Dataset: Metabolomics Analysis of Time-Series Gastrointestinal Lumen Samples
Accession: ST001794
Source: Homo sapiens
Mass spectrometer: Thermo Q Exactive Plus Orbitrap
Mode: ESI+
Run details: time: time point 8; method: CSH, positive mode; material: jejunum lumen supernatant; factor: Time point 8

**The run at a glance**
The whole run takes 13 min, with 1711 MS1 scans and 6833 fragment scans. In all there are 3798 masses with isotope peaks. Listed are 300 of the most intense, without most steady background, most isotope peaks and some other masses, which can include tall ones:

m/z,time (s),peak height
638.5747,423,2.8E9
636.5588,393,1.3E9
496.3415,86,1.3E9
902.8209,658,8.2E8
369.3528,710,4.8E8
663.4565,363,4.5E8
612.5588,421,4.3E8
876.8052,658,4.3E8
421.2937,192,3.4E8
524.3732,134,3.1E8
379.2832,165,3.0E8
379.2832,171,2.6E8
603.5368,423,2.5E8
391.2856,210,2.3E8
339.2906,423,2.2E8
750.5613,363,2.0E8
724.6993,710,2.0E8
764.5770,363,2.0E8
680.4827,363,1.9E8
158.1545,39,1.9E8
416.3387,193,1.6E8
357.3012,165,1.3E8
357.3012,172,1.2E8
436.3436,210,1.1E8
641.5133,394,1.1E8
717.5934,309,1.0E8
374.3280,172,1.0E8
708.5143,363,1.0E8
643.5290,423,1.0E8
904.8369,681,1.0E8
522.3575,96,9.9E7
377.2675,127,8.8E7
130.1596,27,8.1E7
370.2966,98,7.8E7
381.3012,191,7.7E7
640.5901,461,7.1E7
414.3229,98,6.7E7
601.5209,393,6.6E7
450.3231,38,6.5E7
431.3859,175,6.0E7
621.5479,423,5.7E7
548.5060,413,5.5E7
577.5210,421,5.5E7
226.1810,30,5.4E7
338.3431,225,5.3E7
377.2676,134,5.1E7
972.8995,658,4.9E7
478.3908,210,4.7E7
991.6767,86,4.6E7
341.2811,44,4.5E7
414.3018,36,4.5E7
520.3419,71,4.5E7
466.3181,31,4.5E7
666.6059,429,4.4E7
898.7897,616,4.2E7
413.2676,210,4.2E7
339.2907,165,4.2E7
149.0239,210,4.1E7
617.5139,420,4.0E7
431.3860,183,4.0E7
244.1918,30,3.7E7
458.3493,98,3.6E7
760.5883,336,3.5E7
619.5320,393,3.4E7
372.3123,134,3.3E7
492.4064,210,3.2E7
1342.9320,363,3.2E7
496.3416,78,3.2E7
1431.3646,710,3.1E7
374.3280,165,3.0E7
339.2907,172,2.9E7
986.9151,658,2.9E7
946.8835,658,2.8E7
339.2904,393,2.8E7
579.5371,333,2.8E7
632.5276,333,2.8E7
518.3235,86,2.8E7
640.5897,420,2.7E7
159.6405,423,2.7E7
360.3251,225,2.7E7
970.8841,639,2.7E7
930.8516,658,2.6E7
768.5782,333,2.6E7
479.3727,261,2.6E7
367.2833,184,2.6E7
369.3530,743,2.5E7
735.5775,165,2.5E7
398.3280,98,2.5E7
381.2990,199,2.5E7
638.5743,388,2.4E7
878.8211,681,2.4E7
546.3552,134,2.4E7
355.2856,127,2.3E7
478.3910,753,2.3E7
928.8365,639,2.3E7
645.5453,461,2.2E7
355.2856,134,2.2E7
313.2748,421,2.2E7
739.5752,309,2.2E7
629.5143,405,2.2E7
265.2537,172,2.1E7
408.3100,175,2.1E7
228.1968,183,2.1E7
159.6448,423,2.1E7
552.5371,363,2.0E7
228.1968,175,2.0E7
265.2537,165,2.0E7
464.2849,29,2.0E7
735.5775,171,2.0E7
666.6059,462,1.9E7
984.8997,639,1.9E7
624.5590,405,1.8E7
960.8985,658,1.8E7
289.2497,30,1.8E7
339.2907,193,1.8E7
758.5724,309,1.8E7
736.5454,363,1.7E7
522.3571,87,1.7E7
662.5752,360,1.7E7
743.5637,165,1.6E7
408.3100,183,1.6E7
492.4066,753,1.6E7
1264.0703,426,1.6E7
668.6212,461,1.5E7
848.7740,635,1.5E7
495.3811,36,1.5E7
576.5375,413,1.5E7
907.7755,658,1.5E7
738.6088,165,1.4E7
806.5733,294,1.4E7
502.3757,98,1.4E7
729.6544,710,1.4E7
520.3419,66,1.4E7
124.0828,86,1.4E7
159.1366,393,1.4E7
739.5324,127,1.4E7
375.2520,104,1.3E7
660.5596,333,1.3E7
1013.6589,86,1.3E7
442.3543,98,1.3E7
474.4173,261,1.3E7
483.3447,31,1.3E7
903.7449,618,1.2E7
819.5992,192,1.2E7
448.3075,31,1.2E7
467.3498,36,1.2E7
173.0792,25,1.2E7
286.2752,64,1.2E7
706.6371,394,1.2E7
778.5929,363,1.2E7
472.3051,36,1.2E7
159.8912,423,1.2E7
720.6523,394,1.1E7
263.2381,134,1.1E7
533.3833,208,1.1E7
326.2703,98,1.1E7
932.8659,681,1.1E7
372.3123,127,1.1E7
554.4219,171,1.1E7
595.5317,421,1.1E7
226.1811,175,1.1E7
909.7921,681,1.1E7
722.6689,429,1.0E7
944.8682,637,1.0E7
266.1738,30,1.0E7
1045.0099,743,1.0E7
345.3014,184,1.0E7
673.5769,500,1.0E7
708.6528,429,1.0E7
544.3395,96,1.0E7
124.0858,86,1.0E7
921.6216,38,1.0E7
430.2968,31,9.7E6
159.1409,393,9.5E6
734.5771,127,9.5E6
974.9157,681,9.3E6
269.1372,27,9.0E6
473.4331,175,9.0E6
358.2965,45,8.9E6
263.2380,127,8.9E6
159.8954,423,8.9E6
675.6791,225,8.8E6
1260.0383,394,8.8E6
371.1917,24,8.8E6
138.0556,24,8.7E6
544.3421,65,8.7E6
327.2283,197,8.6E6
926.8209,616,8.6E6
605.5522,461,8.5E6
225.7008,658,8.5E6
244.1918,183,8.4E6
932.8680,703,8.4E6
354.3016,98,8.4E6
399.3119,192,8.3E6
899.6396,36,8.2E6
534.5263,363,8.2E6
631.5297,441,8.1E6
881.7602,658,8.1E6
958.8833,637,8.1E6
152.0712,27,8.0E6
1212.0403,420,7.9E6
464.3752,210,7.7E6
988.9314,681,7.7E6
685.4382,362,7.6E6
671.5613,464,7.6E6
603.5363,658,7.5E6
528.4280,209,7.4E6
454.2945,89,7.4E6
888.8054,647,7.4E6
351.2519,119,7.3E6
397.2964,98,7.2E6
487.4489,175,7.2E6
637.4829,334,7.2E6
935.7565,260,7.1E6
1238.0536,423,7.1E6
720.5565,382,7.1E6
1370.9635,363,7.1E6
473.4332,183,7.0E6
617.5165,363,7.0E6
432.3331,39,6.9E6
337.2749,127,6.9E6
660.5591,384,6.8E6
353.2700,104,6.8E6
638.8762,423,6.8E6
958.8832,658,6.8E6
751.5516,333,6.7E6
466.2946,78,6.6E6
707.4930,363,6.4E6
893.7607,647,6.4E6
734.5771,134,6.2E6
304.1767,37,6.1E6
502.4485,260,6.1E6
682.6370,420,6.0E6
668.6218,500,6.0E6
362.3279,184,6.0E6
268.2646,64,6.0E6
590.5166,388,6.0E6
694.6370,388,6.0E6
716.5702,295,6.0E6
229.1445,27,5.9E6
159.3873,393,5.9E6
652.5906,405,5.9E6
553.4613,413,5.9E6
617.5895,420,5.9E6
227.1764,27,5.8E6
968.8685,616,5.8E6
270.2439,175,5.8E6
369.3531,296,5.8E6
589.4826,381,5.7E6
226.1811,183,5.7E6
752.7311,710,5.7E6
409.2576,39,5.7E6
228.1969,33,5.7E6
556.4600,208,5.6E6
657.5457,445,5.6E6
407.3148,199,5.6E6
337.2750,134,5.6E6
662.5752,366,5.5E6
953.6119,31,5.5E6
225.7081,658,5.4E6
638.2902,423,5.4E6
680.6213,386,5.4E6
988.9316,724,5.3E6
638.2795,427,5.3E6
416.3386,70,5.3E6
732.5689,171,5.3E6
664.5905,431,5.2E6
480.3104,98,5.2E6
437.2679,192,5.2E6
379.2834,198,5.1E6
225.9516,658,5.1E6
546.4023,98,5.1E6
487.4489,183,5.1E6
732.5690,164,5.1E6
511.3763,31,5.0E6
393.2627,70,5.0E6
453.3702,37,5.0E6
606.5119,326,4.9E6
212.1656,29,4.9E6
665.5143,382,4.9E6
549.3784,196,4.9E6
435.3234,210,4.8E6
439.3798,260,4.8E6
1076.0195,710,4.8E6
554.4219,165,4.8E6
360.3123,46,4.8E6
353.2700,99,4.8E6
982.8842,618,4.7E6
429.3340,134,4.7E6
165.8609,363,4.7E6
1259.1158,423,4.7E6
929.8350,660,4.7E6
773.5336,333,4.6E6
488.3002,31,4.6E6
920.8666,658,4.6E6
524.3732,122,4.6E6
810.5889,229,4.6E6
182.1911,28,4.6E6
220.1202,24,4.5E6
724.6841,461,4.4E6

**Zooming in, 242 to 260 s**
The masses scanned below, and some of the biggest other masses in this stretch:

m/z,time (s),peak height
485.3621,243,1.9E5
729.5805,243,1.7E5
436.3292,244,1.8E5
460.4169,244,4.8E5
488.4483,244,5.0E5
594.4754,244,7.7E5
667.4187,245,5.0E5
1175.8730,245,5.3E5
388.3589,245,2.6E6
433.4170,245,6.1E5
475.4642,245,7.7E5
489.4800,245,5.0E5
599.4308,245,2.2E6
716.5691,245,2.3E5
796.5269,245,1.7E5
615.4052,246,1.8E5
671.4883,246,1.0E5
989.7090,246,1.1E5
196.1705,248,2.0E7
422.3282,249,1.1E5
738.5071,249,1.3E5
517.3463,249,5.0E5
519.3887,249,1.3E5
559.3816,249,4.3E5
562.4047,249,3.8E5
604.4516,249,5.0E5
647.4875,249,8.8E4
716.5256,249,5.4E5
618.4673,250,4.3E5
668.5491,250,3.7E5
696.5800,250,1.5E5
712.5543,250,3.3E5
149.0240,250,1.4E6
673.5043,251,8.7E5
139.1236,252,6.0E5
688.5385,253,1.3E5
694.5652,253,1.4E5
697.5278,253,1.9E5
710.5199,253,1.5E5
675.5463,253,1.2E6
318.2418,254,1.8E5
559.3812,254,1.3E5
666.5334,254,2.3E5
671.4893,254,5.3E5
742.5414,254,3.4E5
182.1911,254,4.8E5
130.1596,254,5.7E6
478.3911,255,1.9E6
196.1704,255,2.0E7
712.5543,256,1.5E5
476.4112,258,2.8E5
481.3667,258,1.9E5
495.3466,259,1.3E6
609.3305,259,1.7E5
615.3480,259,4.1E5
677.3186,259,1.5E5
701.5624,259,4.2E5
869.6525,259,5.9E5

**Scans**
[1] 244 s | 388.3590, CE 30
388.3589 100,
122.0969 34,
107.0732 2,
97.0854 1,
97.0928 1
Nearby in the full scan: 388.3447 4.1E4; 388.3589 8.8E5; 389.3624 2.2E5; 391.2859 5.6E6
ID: Likely formula C26H45NO ([M+H]+, ion C26H46NO+).
Peak formulas, by exact mass: 122.0969 C8H12N+; 388.3589 C26H46NO+ precursor

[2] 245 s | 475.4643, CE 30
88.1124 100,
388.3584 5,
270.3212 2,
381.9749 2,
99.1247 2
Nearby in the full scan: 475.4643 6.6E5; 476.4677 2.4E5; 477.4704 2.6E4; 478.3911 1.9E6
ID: Level 4: C31H58N2O | [M+H]+.
Peak formulas, by exact mass: 88.1124 C5H14N+; 388.3584 C26H46NO+ loss of C5H13N

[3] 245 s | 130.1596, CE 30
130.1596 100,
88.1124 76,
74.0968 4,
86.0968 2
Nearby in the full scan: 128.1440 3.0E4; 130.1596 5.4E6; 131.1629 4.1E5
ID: Composition C8H20N+; not identified further. Class: Organonitrogen compounds.
Peak formulas, by exact mass: 74.0968 C4H12N+ loss of C4H8; 88.1124 C5H14N+ loss of C3H6; 130.1596 C8H20N+ precursor

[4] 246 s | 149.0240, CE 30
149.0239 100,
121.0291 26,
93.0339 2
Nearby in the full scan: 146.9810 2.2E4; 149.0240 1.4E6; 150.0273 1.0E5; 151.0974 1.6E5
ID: Composition C8H5O3+; not identified further. Possibly formed in the source.
Peak formulas, by exact mass: 93.0339 C6H5O+ loss of C2O2; 121.0291 C7H5O2+ loss of CO; 149.0239 C8H5O3+ precursor

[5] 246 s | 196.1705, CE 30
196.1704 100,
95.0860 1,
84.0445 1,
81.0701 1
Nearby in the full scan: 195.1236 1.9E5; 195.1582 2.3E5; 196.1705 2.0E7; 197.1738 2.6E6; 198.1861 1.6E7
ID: Composition C12H22NO+; not identified further.
Peak formulas, by exact mass: 81.0701 C6H9+; 84.0445 C4H6NO+; 95.0860 C7H11+; 196.1704 C12H22NO+ precursor

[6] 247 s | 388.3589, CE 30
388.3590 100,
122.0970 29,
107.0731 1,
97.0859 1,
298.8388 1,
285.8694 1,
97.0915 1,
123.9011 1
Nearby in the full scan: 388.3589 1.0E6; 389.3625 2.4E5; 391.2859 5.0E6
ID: Likely formula C26H45NO ([M+H]+, ion C26H46NO+).
Peak formulas, by exact mass: 122.0970 C8H12N+; 388.3590 C26H46NO+ precursor

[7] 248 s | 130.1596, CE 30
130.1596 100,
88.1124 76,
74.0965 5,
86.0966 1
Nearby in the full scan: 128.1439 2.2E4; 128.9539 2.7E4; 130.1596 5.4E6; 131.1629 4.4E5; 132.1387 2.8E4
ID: Composition C8H20N+; not identified further. Class: Organonitrogen compounds.
Peak formulas, by exact mass: 74.0965 C4H12N+ loss of C4H8; 88.1124 C5H14N+ loss of C3H6; 130.1596 C8H20N+ precursor

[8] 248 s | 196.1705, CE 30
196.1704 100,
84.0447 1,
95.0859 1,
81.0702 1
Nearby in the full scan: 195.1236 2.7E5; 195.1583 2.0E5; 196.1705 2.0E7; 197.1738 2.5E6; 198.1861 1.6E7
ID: Composition C12H22NO+; not identified further.
Peak formulas, by exact mass: 81.0702 C6H9+; 84.0447 C4H6NO+; 95.0859 C7H11+; 196.1704 C12H22NO+ precursor

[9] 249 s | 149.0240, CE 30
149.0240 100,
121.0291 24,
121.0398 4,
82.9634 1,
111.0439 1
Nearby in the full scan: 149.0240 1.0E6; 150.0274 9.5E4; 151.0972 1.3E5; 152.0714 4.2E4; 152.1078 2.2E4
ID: Composition C8H5O3+; not identified further. Possibly formed in the source.
Peak formulas, by exact mass: 121.0291 C7H5O2+ loss of CO; 149.0240 C8H5O3+ precursor

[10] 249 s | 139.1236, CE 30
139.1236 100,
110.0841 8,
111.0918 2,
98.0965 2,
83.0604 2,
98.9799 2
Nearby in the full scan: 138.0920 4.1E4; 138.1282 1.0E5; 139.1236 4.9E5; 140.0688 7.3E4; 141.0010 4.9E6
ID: Composition C8H15N2+; not identified further.
Peak formulas, by exact mass: 83.0604 C4H7N2+ loss of C4H8; 98.0965 C6H12N+ loss of C2H3N; 111.0918 C6H11N2+ loss of C2H4; 139.1236 C8H15N2+ precursor

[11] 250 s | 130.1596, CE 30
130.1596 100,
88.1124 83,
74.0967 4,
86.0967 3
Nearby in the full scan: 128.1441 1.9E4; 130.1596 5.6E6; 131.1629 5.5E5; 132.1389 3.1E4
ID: Composition C8H20N+; not identified further. Class: Organonitrogen compounds.
Peak formulas, by exact mass: 74.0967 C4H12N+ loss of C4H8; 88.1124 C5H14N+ loss of C3H6; 130.1596 C8H20N+ precursor

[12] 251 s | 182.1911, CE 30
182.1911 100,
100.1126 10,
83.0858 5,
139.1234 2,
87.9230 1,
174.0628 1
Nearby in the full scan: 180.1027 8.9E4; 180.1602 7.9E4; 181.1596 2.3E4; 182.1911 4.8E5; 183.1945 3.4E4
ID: Composition C12H24N+; not identified further.
Peak formulas, by exact mass: 83.0858 C6H11+ loss of C6H13N; 100.1126 C6H14N+ loss of C6H10; 182.1911 C12H24N+ precursor

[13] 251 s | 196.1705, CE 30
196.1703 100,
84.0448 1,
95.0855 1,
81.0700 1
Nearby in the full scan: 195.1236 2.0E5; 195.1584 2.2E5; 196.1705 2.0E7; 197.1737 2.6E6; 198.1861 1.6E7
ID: Composition C12H22NO+; not identified further.
Peak formulas, by exact mass: 81.0700 C6H9+; 84.0448 C4H6NO+; 95.0855 C7H11+; 196.1703 C12H22NO+ precursor

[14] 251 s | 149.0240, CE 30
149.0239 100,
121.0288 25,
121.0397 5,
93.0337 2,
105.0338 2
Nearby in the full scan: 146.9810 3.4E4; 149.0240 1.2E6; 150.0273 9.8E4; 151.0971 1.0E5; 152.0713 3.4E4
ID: Composition C8H5O3+; not identified further. Possibly formed in the source.
Peak formulas, by exact mass: 93.0337 C6H5O+ loss of C2O2; 105.0338 C7H5O+ loss of CO2; 121.0288 C7H5O2+ loss of CO; 149.0239 C8H5O3+ precursor

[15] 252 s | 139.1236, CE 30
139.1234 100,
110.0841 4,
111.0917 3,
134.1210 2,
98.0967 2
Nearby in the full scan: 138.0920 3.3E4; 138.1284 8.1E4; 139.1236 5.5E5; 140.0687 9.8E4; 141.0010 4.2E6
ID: Composition C8H15N2+; not identified further.
Peak formulas, by exact mass: 98.0967 C6H12N+ loss of C2H3N; 111.0917 C6H11N2+ loss of C2H4; 139.1234 C8H15N2+ precursor

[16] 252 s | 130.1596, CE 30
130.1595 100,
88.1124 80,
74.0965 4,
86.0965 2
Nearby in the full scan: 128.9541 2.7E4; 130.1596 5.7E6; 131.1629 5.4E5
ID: Composition C8H20N+; not identified further. Class: Organonitrogen compounds.
Peak formulas, by exact mass: 74.0965 C4H12N+ loss of C4H8; 88.1124 C5H14N+ loss of C3H6; 130.1595 C8H20N+ precursor

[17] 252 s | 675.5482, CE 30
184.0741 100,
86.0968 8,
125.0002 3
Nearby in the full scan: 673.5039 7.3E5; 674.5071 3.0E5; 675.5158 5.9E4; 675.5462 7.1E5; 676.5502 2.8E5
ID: Likely formula C37H75N2O6P ([M+H]+, ion C37H76N2O6P+).
Peak formulas, by exact mass: 86.0968 C5H12N+; 184.0741 C5H15NO4P+

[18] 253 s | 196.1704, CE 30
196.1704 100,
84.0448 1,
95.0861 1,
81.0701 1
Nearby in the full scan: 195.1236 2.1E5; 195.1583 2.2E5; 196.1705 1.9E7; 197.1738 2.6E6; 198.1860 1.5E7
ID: Composition C12H22NO+; not identified further.
Peak formulas, by exact mass: 81.0701 C6H9+; 84.0448 C4H6NO+; 95.0861 C7H11+; 196.1704 C12H22NO+ precursor

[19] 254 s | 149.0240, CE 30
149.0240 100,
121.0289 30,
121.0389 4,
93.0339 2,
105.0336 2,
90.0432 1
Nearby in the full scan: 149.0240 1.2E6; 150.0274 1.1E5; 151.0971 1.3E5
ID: Composition C8H5O3+; not identified further. Possibly formed in the source.
Peak formulas, by exact mass: 93.0339 C6H5O+ loss of C2O2; 105.0336 C7H5O+ loss of CO2; 121.0289 C7H5O2+ loss of CO; 149.0240 C8H5O3+ precursor

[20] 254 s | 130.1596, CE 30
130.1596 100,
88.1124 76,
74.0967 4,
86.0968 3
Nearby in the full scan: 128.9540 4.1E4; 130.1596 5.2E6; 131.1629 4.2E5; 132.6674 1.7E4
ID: Composition C8H20N+; not identified further. Class: Organonitrogen compounds.
Peak formulas, by exact mass: 74.0967 C4H12N+ loss of C4H8; 88.1124 C5H14N+ loss of C3H6; 130.1596 C8H20N+ precursor

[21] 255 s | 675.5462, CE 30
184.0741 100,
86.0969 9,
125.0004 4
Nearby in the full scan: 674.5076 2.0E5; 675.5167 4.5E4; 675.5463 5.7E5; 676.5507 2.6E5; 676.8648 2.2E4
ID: Likely formula C37H75N2O6P ([M+H]+, ion C37H76N2O6P+).
Peak formulas, by exact mass: 86.0969 C5H12N+; 184.0741 C5H15NO4P+

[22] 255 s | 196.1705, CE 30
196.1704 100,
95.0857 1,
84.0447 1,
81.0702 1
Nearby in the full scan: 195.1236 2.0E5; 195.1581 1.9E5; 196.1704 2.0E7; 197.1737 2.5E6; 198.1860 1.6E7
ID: Composition C12H22NO+; not identified further.
Peak formulas, by exact mass: 81.0702 C6H9+; 84.0447 C4H6NO+; 95.0857 C7H11+; 196.1704 C12H22NO+ precursor

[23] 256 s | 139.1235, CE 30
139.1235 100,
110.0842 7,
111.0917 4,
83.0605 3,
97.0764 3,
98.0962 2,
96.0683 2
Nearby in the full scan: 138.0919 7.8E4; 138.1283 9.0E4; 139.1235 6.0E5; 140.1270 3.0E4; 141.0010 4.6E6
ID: Composition C8H15N2+; not identified further.
Peak formulas, by exact mass: 83.0605 C4H7N2+ loss of C4H8; 97.0764 C5H9N2+ loss of C3H6; 98.0962 C6H12N+ loss of C2H3N; 111.0917 C6H11N2+ loss of C2H4; 139.1235 C8H15N2+ precursor

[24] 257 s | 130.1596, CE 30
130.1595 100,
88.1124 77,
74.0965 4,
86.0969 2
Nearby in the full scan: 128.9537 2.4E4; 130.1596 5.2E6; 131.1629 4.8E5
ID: Composition C8H20N+; not identified further. Class: Organonitrogen compounds.
Peak formulas, by exact mass: 74.0965 C4H12N+ loss of C4H8; 88.1124 C5H14N+ loss of C3H6; 130.1595 C8H20N+ precursor

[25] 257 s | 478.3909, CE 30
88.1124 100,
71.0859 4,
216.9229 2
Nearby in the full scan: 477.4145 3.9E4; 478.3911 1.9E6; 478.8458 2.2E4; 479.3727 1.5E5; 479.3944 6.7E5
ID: Composition C29H52NO4+; not identified further. Class: Steroids and steroid derivatives.
Peak formulas, by exact mass: 88.1124 C5H14N+

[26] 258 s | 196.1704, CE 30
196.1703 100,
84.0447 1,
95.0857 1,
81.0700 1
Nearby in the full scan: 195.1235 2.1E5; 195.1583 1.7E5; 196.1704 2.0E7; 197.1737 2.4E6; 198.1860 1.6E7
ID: Composition C12H22NO+; not identified further.
Peak formulas, by exact mass: 81.0700 C6H9+; 84.0447 C4H6NO+; 95.0857 C7H11+; 196.1703 C12H22NO+ precursor

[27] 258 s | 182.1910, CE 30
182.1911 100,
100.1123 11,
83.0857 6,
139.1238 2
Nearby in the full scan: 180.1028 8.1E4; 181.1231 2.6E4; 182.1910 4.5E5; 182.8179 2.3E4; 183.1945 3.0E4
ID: Composition C12H24N+; not identified further.
Peak formulas, by exact mass: 83.0857 C6H11+ loss of C6H13N; 100.1123 C6H14N+ loss of C6H10; 182.1911 C12H24N+ precursor

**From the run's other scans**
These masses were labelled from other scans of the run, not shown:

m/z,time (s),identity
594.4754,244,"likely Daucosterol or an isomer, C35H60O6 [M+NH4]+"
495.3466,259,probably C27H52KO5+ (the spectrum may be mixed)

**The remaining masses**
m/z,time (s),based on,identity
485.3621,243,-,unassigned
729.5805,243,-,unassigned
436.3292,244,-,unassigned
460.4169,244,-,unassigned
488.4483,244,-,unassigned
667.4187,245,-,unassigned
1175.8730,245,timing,probably [2M+Na]+ of the molecule that gives 594.4754 (likely Daucosterol or an isomer)
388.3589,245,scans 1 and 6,probably C26H45NO [M+H]+
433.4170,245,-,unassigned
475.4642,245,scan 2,probably C31H58N2O [M+H]+
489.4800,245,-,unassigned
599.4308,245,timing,probably [M+Na]+ of the molecule that gives 594.4754 (likely Daucosterol or an isomer)
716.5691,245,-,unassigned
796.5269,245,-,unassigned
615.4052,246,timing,probably [M+K]+ of the molecule that gives 594.4754 (likely Daucosterol or an isomer)
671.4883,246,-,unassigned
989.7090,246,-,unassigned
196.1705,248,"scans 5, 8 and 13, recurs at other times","C12H22NO+ (perhaps background, or a peak's tail)"
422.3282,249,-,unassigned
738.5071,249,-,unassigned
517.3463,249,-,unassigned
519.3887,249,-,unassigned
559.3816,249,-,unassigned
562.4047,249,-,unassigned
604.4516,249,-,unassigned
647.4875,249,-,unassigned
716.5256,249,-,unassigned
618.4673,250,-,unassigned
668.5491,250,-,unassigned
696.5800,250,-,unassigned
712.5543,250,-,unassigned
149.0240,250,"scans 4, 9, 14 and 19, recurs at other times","C8H5O3+ (perhaps background, or a peak's tail)"
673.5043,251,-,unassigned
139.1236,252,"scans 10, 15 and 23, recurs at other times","C8H15N2+ (perhaps background, or a peak's tail)"
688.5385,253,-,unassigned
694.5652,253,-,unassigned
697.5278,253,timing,probably [M+Na]+ of the molecule that gives 675.5463 (C37H75N2O6P)
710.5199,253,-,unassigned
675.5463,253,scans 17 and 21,probably C37H75N2O6P [M+H]+
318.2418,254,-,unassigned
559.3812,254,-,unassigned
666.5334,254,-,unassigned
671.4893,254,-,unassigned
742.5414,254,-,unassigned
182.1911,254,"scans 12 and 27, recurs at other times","C12H24N+ (perhaps background, or a peak's tail)"
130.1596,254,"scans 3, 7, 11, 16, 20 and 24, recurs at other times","C8H20N+ (perhaps background, or a peak's tail)"
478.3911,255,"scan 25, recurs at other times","C29H52NO4+ (perhaps background, or a peak's tail)"
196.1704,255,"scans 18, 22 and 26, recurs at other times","C12H22NO+ (perhaps background, or a peak's tail)"
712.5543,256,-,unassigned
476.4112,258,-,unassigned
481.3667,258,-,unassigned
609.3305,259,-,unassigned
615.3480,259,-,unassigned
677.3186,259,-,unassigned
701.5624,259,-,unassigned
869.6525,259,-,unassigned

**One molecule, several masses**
- At 244 s, 4 masses probably come from one molecule, likely Daucosterol or an isomer (C35H60O6): 594.4754 [M+NH4]+, 599.4308 [M+Na]+, 615.4052 [M+K]+ and 1175.8730 [2M+Na]+.
- At 253 s, 2 masses probably come from one molecule, C37H75N2O6P: 675.5463 [M+H]+ and 697.5278 [M+Na]+.